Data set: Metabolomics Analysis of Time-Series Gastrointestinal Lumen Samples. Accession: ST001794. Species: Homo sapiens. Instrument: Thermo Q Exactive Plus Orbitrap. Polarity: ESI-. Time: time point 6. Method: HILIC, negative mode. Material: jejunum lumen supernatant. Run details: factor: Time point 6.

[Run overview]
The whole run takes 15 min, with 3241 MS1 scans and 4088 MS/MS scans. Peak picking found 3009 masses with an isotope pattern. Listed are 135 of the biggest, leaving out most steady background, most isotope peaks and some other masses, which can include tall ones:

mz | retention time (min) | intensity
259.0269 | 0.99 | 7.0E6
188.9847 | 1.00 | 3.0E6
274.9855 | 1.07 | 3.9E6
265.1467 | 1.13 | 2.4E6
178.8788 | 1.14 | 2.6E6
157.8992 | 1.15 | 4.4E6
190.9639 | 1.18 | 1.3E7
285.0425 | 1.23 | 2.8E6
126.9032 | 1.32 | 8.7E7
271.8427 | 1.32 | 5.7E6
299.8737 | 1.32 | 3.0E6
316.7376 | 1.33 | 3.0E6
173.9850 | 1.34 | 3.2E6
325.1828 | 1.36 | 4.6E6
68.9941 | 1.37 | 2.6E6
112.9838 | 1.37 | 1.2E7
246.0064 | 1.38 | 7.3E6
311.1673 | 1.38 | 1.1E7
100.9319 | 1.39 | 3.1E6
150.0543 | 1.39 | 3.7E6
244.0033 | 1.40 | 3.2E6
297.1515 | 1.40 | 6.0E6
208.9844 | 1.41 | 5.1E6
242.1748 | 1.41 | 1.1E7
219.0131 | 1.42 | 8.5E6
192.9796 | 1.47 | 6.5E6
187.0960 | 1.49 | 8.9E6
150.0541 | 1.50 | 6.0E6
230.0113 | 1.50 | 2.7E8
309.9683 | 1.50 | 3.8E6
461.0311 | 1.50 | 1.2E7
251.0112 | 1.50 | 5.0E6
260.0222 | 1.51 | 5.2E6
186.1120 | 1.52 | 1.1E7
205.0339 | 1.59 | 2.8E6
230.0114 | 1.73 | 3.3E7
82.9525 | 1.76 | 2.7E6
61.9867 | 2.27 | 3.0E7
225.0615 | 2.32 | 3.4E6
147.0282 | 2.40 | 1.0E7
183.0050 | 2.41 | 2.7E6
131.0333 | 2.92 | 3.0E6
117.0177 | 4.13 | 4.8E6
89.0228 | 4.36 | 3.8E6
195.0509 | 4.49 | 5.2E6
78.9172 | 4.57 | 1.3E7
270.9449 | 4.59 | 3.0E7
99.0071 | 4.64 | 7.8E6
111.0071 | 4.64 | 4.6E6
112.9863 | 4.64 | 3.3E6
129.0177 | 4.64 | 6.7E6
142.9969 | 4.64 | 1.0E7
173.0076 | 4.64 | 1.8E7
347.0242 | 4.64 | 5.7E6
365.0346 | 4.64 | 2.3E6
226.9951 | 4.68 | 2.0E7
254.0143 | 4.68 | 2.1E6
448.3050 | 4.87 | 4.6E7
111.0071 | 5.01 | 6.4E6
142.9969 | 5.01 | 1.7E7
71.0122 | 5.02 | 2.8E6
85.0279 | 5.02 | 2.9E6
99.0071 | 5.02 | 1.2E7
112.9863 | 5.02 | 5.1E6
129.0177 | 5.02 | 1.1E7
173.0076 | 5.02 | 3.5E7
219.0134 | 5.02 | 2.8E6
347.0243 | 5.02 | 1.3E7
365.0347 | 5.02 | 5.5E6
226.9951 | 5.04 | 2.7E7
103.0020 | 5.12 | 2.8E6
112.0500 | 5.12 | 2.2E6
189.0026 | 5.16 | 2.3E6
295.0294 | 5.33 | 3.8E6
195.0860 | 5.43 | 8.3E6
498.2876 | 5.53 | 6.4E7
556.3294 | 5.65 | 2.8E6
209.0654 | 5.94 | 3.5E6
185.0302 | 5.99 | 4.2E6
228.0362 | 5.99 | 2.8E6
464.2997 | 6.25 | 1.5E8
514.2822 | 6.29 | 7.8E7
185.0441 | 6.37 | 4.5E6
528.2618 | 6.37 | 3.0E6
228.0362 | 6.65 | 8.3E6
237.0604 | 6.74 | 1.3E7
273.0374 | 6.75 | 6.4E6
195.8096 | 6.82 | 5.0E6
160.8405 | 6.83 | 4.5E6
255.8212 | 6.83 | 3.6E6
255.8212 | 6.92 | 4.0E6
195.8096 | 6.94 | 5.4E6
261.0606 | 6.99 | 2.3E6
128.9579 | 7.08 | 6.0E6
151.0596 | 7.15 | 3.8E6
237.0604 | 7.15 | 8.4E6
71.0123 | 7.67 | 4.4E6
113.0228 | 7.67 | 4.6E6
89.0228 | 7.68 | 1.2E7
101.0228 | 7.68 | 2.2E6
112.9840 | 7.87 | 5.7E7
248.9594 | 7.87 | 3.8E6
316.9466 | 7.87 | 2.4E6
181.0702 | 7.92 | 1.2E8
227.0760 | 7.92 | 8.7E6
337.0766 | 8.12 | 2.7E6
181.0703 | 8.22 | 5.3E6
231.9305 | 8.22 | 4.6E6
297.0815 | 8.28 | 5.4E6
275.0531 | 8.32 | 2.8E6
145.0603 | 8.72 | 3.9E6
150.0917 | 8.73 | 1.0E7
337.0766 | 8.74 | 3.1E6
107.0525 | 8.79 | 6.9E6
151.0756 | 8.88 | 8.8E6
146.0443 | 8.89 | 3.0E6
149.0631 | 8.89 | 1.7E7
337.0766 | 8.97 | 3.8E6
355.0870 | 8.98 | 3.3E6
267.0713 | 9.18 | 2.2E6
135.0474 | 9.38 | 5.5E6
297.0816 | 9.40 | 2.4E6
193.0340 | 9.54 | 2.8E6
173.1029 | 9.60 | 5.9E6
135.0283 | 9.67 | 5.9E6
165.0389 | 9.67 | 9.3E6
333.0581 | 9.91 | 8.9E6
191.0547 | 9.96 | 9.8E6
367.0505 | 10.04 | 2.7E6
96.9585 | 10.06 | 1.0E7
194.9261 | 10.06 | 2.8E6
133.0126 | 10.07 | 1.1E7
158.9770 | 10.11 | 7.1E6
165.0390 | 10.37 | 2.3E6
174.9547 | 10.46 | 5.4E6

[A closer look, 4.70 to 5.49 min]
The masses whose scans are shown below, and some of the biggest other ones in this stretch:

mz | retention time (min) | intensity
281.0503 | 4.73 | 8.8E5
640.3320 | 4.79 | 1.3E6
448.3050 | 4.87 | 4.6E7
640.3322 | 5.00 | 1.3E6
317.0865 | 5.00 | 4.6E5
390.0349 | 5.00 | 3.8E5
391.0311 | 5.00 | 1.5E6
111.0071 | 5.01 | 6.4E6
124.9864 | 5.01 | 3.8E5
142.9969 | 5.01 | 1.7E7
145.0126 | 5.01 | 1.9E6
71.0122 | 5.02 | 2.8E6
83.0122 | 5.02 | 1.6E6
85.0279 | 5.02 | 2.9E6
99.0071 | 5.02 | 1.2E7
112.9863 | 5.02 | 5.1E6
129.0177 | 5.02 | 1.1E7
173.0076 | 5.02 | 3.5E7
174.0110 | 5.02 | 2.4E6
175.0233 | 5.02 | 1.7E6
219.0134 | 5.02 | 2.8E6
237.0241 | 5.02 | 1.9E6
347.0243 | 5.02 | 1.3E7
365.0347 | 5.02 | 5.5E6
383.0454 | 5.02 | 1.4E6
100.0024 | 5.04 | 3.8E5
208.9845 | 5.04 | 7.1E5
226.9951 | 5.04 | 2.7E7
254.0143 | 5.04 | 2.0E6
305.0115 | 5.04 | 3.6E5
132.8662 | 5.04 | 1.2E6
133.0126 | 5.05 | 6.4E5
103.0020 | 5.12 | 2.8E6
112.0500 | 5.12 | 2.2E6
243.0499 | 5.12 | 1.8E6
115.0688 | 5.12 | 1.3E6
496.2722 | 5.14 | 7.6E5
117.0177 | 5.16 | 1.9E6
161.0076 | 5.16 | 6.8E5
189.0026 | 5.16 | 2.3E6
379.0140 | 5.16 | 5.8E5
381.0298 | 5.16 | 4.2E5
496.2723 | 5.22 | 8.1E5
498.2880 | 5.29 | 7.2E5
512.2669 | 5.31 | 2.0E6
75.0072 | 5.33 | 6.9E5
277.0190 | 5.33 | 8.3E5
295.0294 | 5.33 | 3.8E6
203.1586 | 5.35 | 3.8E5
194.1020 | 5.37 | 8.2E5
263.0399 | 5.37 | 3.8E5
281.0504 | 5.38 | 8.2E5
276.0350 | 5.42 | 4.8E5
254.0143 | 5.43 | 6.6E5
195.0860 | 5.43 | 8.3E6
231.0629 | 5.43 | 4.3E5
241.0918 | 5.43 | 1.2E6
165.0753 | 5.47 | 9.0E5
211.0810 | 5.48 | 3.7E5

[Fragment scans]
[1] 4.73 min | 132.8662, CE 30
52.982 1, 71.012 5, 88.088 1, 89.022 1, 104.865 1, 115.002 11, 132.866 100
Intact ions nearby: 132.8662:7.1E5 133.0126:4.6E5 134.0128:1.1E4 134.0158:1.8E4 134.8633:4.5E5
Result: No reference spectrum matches. Formula: undetermined.

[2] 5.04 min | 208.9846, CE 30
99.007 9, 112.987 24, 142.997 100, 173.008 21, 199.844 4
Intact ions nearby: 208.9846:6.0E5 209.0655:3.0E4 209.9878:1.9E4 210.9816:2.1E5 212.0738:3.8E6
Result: [M+Cl]- of C6H6O6, probably Dehydroascorbic acid, O=C1OC(C(O)CO)C(=O)C1=O. Estimated probability 0.80.
Chance of each structure for C6H6O6 [M+Cl]-:
- Dehydroascorbic acid, O=C1OC(C(O)CO)C(=O)C1=O: 80%
- something else: 20%
Assigned peaks:
- 173.008 C6H5O6- (HCl lost)
- 142.997 C5H3O5- (piece *C(O)C1OC(=O)C(=O)C1=O)
- 112.987 C4HO4- (piece *C1OC(=O)C(=O)C1=O)
- 99.007 C4H3O3- (C2H3ClO3 lost)

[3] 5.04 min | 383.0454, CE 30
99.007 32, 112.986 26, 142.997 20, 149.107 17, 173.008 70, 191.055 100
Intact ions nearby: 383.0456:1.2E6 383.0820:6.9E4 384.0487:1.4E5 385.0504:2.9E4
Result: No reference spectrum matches. Candidate ion formulas, none certain: C11H16N2O11P-, score 0.45. Fragments with one fitting formula: 142.997 C5H3O5-.

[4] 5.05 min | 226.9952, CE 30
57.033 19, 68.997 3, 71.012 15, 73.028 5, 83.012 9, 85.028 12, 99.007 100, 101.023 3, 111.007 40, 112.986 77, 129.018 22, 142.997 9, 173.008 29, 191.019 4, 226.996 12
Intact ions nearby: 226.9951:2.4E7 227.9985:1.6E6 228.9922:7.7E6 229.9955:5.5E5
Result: Ion C6H8ClO7-, likely [M-H]- of C6H9ClO7; structure open. Estimated probability 0.81.
Chance of each structure:
- O=C1OC(C(O)CO)C2(O)OC12O as [M+Cl]-: 8%
- 5-[(1S)-1,2-dihydroxyethyl]-4-hydroperoxyoxolane-2,3-dione, O=C1OC(C(O)CO)C(OO)C1=O as [M+Cl]-: 7%
- 5-[(1S)-1,2-dihydroxyethyl]-3,3-dihydroxyoxolane-2,4-dione, O=C1OC(C(O)CO)C(=O)C1(O)O as [M+Cl]-: 6%
- O=C(O)C(O)C(O)C(Cl)C(O)C(=O)O as [M-H]- (in silico): 4%
- something else: 75%
Assigned peaks:
- 226.996 C6H8ClO7- (precursor)
- 173.008 C6H5O6-
- 142.997 C5H3O5-
- 129.018 C5H5O4- (CH3ClO3 lost)
- 112.986 C4HO4-
- 111.007 C5H3O3-
- 99.007 C4H3O3- (C2H5ClO4 lost)
- 85.028 C4H5O2- (C2H3ClO5 lost)
- 83.012 C4H3O2- (C2H5ClO5 lost)
- 73.028 C3H5O2- (C3H3ClO5 lost)
- 71.012 C3H3O2- (C3H5ClO5 lost)
- 57.033 C3H5O- (C3H3ClO6 lost)

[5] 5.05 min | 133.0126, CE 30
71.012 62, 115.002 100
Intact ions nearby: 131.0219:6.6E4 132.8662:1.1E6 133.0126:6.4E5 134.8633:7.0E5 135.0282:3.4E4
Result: The ion is C4H5O5-. Estimated probability 0.92. The spectrum may be mixed.
Assigned peaks:
- 115.002 C4H3O4- (H2O lost)
- 71.012 C3H3O2- (CH2O3 lost)

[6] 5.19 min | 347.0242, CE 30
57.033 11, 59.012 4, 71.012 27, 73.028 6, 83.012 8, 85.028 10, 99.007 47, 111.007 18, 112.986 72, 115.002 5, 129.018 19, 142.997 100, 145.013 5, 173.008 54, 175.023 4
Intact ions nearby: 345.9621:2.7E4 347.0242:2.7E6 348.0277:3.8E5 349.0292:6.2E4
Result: The ion is C12H11O12-. Estimated probability 0.99.
Assigned peaks:
- 175.023 C6H7O6- (C6H4O6 lost)
- 173.008 C6H5O6- (C6H6O6 lost)
- 145.013 C5H5O5-
- 142.997 C5H3O5-
- 129.018 C5H5O4-
- 115.002 C4H3O4-
- 112.986 C4HO4-
- 111.007 C5H3O3-
- 99.007 C4H3O3-
- 85.028 C4H5O2-
- 83.012 C4H3O2-
- 73.028 C3H5O2-
- 71.012 C3H3O2-
- 59.012 C2H3O2-
- 57.033 C3H5O-

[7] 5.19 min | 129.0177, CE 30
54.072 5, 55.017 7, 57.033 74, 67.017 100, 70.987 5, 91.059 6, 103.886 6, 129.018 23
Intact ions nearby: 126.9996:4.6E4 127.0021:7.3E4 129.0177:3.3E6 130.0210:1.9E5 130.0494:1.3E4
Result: Comes out with scan 4, which has this ion among its fragments, so it may be a piece broken off in the ion source. From this scan alone: The ion is C5H5O4-. Estimated probability 1.00.
Assigned peaks:
- 129.018 C5H5O4- (precursor)
- 67.017 C4H3O- (CH2O3 lost)
- 57.033 C3H5O- (C2O3 lost)
- 55.017 C3H3O- (C2H2O3 lost)

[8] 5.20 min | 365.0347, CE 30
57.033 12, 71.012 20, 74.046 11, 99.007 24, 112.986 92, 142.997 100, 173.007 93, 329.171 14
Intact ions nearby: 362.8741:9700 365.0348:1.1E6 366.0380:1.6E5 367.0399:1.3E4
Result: Best ion formula, uncertain: C12H13O13-. Another ion of the same compound would help confirm this. Estimated probability 0.85.
Assigned peaks:
- 173.007 C6H5O6- (C6H8O7 lost)
- 142.997 C5H3O5-
- 112.986 C4HO4-
- 99.007 C4H3O3-
- 71.012 C3H3O2-
- 57.033 C3H5O-

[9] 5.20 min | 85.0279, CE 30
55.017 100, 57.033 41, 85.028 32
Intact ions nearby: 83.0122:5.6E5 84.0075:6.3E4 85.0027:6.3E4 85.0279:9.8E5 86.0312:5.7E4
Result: Elutes with scan 4, whose fragments include this mass, so it may be a piece broken off in the ion source. Going by this scan only: Ion C4H5O2-, likely [M-H]- of C4H6O2; structure open. This scan alone may not settle the call. Estimated probability 0.92.
Chance of each structure for C4H6O2 [M-H]-:
- Methacrylic acid, C=C(C)C(=O)O: 31%
- 1,4-Butynediol, OCC#CCO: 15%
- Crotonic acid, CC=CC(=O)O: 11%
- buta-2,3-diene-1,2-diol, C=C=C(O)CO: 6%
- Cyclopropane carboxylic acid, O=C(O)C1CC1: 4%
- something else: 33%
Assigned peaks:
- 85.028 C4H5O2- (precursor)
- 57.033 C3H5O- (CO lost)
- 55.017 C3H3O- (CH2O lost)

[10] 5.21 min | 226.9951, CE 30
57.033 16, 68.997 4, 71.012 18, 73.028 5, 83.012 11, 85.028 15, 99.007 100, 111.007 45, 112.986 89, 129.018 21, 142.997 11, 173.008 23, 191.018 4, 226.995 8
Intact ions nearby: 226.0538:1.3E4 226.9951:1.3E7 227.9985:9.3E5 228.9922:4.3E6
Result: Ion C6H8ClO7-, likely [M-H]- of C6H9ClO7; structure open. Estimated probability 0.81.
Chance of each structure:
- O=C1OC(C(O)CO)C2(O)OC12O as [M+Cl]-: 8%
- 5-[(1S)-1,2-dihydroxyethyl]-4-hydroperoxyoxolane-2,3-dione, O=C1OC(C(O)CO)C(OO)C1=O as [M+Cl]-: 7%
- 5-[(1S)-1,2-dihydroxyethyl]-3,3-dihydroxyoxolane-2,4-dione, O=C1OC(C(O)CO)C(=O)C1(O)O as [M+Cl]-: 6%
- O=C(O)C(O)C(O)C(Cl)C(O)C(=O)O as [M-H]- (in silico): 4%
- something else: 75%
Assigned peaks:
- 226.995 C6H8ClO7- (precursor)
- 191.018 C6H7O7- (HCl lost)
- 173.008 C6H5O6-
- 142.997 C5H3O5-
- 129.018 C5H5O4- (CH3ClO3 lost)
- 112.986 C4HO4-
- 111.007 C5H3O3-
- 99.007 C4H3O3- (C2H5ClO4 lost)
- 85.028 C4H5O2- (C2H3ClO5 lost)
- 83.012 C4H3O2- (C2H5ClO5 lost)
- 73.028 C3H5O2- (C3H3ClO5 lost)
- 71.012 C3H3O2- (C3H5ClO5 lost)
- 57.033 C3H5O- (C3H3ClO6 lost)

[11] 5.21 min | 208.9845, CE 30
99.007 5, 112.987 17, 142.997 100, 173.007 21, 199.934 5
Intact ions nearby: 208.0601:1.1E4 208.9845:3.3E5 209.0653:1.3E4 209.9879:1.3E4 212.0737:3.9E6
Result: [M+Cl]- of C6H6O6, probably Dehydroascorbic acid, O=C1OC(C(O)CO)C(=O)C1=O. Estimated probability 0.80.
Chance of each structure for C6H6O6 [M+Cl]-:
- Dehydroascorbic acid, O=C1OC(C(O)CO)C(=O)C1=O: 80%
- something else: 20%
Assigned peaks:
- 173.007 C6H5O6- (HCl lost)
- 142.997 C5H3O5- (piece *C(O)C1OC(=O)C(=O)C1=O)
- 112.987 C4HO4- (piece *C1OC(=O)C(=O)C1=O)
- 99.007 C4H3O3- (C2H3ClO3 lost)

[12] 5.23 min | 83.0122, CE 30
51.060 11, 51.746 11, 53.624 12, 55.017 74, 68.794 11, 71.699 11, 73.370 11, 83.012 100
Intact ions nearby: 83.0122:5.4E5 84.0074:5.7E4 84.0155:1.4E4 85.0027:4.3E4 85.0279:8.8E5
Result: Elutes with scan 10, which has this ion among its fragments, so it may be a piece broken off in the ion source. Going by this scan only: The ion is C4H3O2-. Possibly formed in the source. Estimated probability 0.97.
Assigned peaks:
- 83.012 C4H3O2- (precursor)
- 55.017 C3H3O- (CO lost)

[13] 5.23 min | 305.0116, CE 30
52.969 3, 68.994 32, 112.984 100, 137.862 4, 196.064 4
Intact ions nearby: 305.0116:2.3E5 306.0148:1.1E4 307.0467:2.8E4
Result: Reads as inorganic or metal-containing ion. Estimated probability 0.65.

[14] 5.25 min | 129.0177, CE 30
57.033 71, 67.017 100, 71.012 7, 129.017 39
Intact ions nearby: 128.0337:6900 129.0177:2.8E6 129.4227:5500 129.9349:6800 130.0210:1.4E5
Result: This mass peaks at the same time as that of scan 4, whose fragments include this mass, so it may be a piece formed before the scan. Going by this scan only: Best ion formula, uncertain: C5H5O4-. Estimated probability 0.90.
Assigned peaks:
- 129.017 C5H5O4- (precursor)
- 71.012 C3H3O2- (C2H2O2 lost)
- 67.017 C4H3O- (CH2O3 lost)
- 57.033 C3H5O- (C2O3 lost)

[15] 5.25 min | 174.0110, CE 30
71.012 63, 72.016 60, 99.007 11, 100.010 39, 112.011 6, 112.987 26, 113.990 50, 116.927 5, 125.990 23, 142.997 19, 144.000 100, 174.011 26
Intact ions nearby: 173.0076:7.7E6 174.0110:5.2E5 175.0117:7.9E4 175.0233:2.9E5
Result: The ion is C6H5O6-. What was isolated is the M+1 isotope of that ion.

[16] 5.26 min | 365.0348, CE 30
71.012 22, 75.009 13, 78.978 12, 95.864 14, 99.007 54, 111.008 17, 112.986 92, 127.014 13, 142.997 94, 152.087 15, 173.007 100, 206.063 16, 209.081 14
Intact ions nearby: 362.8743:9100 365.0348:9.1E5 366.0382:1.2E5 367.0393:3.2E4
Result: Best ion formula, uncertain: C12H13O13-. Another ion of the same compound would help confirm this. Estimated probability 0.83.
Assigned peaks:
- 173.007 C6H5O6- (C6H8O7 lost)
- 142.997 C5H3O5-
- 112.986 C4HO4-
- 111.008 C5H3O3-
- 99.007 C4H3O3-
- 75.009 C2H3O3-
- 71.012 C3H3O2-

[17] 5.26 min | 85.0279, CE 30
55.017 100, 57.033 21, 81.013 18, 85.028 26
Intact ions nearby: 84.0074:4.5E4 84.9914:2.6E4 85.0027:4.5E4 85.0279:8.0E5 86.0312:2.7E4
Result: This mass peaks at the same time as that of scan 4, whose fragments include this mass, so it may be a piece broken off in the ion source. Without that clue: Ion C4H5O2-, likely [M-H]- of C4H6O2; structure open. This scan alone may not settle the call. Estimated probability 0.92.
Chance of each structure for C4H6O2 [M-H]-:
- Methacrylic acid, C=C(C)C(=O)O: 31%
- 1,4-Butynediol, OCC#CCO: 15%
- Crotonic acid, CC=CC(=O)O: 11%
- buta-2,3-diene-1,2-diol, C=C=C(O)CO: 6%
- Cyclopropane carboxylic acid, O=C(O)C1CC1: 4%
- something else: 33%
Assigned peaks:
- 85.028 C4H5O2- (precursor)
- 57.033 C3H5O- (CO lost)
- 55.017 C3H3O- (CH2O lost)

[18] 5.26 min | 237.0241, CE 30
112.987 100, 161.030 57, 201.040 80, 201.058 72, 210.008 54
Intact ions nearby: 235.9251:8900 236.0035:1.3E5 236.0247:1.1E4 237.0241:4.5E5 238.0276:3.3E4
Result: Best ion formula, uncertain: C7H9O9-. Another ion of the same compound would help confirm this. Much of the strong signal is not assigned to this ion.

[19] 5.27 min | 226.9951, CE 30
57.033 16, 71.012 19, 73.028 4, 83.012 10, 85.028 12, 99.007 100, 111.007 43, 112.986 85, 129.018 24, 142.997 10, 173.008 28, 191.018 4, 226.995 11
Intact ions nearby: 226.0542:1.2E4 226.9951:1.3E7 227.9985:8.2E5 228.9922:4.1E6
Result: Appears at about the same time as scan 18, and together they fit one molecule, C6H8O7, as [M+HCOO]- there and [M+Cl]- here. The ion is then C6H8ClO7-.
Chance of each structure:
- O=C1OC(C(O)CO)C2(O)OC12O as [M+Cl]-: 8%
- 5-[(1S)-1,2-dihydroxyethyl]-4-hydroperoxyoxolane-2,3-dione, O=C1OC(C(O)CO)C(OO)C1=O as [M+Cl]-: 7%
- 5-[(1S)-1,2-dihydroxyethyl]-3,3-dihydroxyoxolane-2,4-dione, O=C1OC(C(O)CO)C(=O)C1(O)O as [M+Cl]-: 6%
- O=C(O)C(O)C(O)C(Cl)C(O)C(=O)O as [M-H]- (in silico): 4%
- something else: 75%
Assigned peaks:
- 226.995 C6H8ClO7- (precursor)
- 173.008 C6H5O6-
- 142.997 C5H3O5-
- 129.018 C5H5O4- (CH3ClO3 lost)
- 112.986 C4HO4-
- 111.007 C5H3O3-
- 99.007 C4H3O3- (C2H5ClO4 lost)
- 85.028 C4H5O2- (C2H3ClO5 lost)
- 83.012 C4H3O2- (C2H5ClO5 lost)
- 71.012 C3H3O2- (C3H5ClO5 lost)
- 57.033 C3H5O- (C3H3ClO6 lost)

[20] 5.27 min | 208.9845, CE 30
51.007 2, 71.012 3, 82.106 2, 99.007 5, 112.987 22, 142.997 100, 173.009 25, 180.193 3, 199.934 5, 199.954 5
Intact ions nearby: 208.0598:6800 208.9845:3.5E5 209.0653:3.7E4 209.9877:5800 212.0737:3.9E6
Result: [M+Cl]- of C6H6O6, probably Dehydroascorbic acid, O=C1OC(C(O)CO)C(=O)C1=O. Estimated probability 0.79.
Chance of each structure for C6H6O6 [M+Cl]-:
- Dehydroascorbic acid, O=C1OC(C(O)CO)C(=O)C1=O: 79%
- something else: 21%
Assigned peaks:
- 173.009 C6H5O6- (HCl lost)
- 142.997 C5H3O5- (piece *C(O)C1OC(=O)C(=O)C1=O)
- 112.987 C4HO4- (piece *C1OC(=O)C(=O)C1=O)
- 99.007 C4H3O3- (C2H3ClO3 lost)

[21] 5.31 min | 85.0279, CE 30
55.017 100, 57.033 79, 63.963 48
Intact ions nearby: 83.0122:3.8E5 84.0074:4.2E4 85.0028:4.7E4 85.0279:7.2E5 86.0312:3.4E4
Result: This mass peaks at the same time as that of scan 4, which has this ion among its fragments, so it may be a piece broken off in the ion source. From this scan alone: Ion C4H5O2-, likely [M-H]- of C4H6O2; structure open. This scan alone may not settle the call. Estimated probability 0.92.
Chance of each structure for C4H6O2 [M-H]-:
- Methacrylic acid, C=C(C)C(=O)O: 31%
- 1,4-Butynediol, OCC#CCO: 15%
- Crotonic acid, CC=CC(=O)O: 11%
- buta-2,3-diene-1,2-diol, C=C=C(O)CO: 6%
- Cyclopropane carboxylic acid, O=C(O)C1CC1: 4%
- something else: 33%
Assigned peaks:
- 57.033 C3H5O- (CO lost)
- 55.017 C3H3O- (CH2O lost)

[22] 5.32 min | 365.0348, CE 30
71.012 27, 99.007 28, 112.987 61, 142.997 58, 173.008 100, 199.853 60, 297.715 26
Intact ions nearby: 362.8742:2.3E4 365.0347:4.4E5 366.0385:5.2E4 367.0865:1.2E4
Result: Best ion formula, uncertain: C12H13O13-. Another ion of the same compound would help confirm this. Estimated probability 0.86.
Assigned peaks:
- 173.008 C6H5O6- (C6H8O7 lost)
- 142.997 C5H3O5-
- 112.987 C4HO4-
- 99.007 C4H3O3-
- 71.012 C3H3O2-

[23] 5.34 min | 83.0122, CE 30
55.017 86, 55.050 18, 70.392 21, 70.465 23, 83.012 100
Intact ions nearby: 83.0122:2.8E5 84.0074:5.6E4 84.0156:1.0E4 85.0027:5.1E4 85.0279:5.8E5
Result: Comes out with scan 10, which has this ion among its fragments, so it may be a piece formed before the scan. Going by this scan only: Best ion formula, uncertain: C4H3O2-. Possibly formed in the source. Estimated probability 0.88.
Assigned peaks:
- 83.012 C4H3O2- (precursor)
- 55.017 C3H3O- (CO lost)

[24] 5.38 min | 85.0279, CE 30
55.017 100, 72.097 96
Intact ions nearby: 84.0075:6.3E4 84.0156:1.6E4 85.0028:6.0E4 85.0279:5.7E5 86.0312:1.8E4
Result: This mass peaks at the same time as that of scan 4, which has this ion among its fragments, so it may be a piece broken off in the ion source. Going by this scan only: Ion C4H5O2-, likely [M-H]- of C4H6O2; structure open. This scan alone may not settle the call. Estimated probability 0.92.
Chance of each structure for C4H6O2 [M-H]-:
- Methacrylic acid, C=C(C)C(=O)O: 31%
- 1,4-Butynediol, OCC#CCO: 15%
- Crotonic acid, CC=CC(=O)O: 11%
- buta-2,3-diene-1,2-diol, C=C=C(O)CO: 6%
- Cyclopropane carboxylic acid, O=C(O)C1CC1: 4%
- something else: 33%
Assigned peaks:
- 55.017 C3H3O- (CH2O lost)

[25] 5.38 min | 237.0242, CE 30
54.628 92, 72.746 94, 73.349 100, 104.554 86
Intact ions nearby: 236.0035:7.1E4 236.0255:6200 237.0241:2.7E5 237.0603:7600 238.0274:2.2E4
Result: The ion is C7H9O9-. Another ion of the same compound would help confirm this. Much of the strong signal is not assigned to this ion.

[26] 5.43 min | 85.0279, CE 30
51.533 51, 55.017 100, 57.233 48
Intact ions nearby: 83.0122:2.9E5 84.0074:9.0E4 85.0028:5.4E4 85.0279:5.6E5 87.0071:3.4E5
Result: This mass peaks at the same time as that of scan 4, whose fragments include this mass, so it may be a piece formed before the scan. Going by this scan only: Ion C4H5O2-, likely [M-H]- of C4H6O2; structure open. This scan alone may not settle the call. Estimated probability 0.92.
Chance of each structure for C4H6O2 [M-H]-:
- Methacrylic acid, C=C(C)C(=O)O: 31%
- 1,4-Butynediol, OCC#CCO: 15%
- Crotonic acid, CC=CC(=O)O: 11%
- buta-2,3-diene-1,2-diol, C=C=C(O)CO: 6%
- Cyclopropane carboxylic acid, O=C(O)C1CC1: 4%
- something else: 33%
Assigned peaks:
- 55.017 C3H3O- (CH2O lost)

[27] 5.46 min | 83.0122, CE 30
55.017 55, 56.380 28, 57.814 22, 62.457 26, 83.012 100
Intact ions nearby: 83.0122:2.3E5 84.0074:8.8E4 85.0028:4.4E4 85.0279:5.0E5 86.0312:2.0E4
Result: This mass peaks at the same time as that of scan 10, which has this ion among its fragments, so it may be a piece broken off in the ion source. Going by this scan only: Best ion formula, uncertain: C4H3O2-. Possibly formed in the source.

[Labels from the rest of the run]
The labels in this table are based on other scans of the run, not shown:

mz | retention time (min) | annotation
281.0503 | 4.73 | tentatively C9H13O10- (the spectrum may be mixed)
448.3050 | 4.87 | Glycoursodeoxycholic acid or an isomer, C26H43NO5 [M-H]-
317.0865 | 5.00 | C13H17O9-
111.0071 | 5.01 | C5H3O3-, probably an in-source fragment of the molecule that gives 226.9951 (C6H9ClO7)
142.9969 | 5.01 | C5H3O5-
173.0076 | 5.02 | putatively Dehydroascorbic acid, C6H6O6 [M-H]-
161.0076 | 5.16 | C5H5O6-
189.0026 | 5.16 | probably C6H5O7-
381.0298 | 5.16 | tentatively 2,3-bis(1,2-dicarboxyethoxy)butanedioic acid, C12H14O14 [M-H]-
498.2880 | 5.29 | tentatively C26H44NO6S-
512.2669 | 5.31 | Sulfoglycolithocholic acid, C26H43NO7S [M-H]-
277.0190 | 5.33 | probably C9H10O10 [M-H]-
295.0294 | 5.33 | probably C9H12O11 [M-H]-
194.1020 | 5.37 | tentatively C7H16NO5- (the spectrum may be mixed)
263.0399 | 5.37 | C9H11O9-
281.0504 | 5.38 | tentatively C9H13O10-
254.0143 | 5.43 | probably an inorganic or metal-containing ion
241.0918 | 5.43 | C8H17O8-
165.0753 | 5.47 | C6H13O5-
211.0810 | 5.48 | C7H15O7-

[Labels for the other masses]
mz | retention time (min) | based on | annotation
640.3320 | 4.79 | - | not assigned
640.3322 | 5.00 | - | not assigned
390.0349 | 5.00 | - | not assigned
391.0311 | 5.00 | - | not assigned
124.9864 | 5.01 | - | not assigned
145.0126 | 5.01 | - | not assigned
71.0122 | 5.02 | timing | probably an in-source fragment of the molecule that gives 226.9951 (C6H9ClO7)
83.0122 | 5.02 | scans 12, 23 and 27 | probably C4H3O2-
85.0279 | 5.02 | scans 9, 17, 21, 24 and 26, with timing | C4H5O2-, probably an in-source fragment of the molecule that gives 226.9951 (C6H9ClO7)
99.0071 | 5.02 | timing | probably an in-source fragment of the molecule that gives 226.9951 (C6H9ClO7)
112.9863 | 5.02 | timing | probably an in-source fragment of the molecule that gives 226.9951 (C6H9ClO7)
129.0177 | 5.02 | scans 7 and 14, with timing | C5H5O4-, probably an in-source fragment of the molecule that gives 226.9951 (C6H9ClO7)
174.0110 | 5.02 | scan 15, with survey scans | probably an isotope peak of 173.0076
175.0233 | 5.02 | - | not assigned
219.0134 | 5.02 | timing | probably [M+HCOO]- of the molecule that gives 173.0076 (putatively Dehydroascorbic acid)
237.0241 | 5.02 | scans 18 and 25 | tentatively C7H9O9- (the spectrum may be mixed), which with 254.0143 and 305.0115 fits [M+HCOO]- of C6H8O7
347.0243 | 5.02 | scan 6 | C12H11O12-
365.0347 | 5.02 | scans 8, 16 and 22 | tentatively C12H13O13-
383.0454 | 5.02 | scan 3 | not assigned
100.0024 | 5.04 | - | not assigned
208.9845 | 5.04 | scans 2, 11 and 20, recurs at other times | likely Dehydroascorbic acid, C6H6O6 [M+Cl]- (perhaps background, or a peak's tail)
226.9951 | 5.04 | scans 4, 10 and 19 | probably C6H9ClO7 [M-H]-
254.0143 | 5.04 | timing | probably [M+NO3]- of the molecule that gives 237.0241 (tentatively C6H8O7)
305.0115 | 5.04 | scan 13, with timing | probably [M+HCOO+HCOONa]- of the molecule that gives 237.0241 (tentatively C6H8O7)
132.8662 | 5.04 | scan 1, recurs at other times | not assigned (perhaps background, or a peak's tail)
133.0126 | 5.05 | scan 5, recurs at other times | C4H5O5- (the spectrum may be mixed) (perhaps background, or a peak's tail)
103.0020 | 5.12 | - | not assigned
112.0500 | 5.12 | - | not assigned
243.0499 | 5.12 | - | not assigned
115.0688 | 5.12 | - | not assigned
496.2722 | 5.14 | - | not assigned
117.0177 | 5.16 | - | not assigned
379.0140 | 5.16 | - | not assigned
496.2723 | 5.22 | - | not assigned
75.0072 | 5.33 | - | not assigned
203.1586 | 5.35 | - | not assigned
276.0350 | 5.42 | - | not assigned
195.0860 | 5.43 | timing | probably [M-H]- of the molecule that gives 241.0918 (C7H16O6)
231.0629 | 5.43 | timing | probably [M+Cl]- of the molecule that gives 241.0918 (C7H16O6)

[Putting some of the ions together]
- At 5.02 min, 2 masses probably come from one molecule, putatively Dehydroascorbic acid (C6H6O6): 173.0076 [M-H]- and 219.0134 [M+HCOO]-.
- At 5.02 min, 3 masses probably come from one molecule, C6H8O7: 237.0241 [M+HCOO]-, 254.0143 [M+NO3]- and 305.0115 [M+HCOO+HCOONa]-.
- At 5.04 min, 7 masses probably come from one molecule, C6H9ClO7: 226.9951 [M-H]-, 71.0122 fragment, 85.0279 fragment, 99.0071 fragment, 111.0071 fragment, 112.9863 fragment and 129.0177 fragment.
- At 5.43 min, 3 masses probably come from one molecule, C7H16O6: 241.0918 [M+HCOO]-, 195.0860 [M-H]- and 231.0629 [M+Cl]-.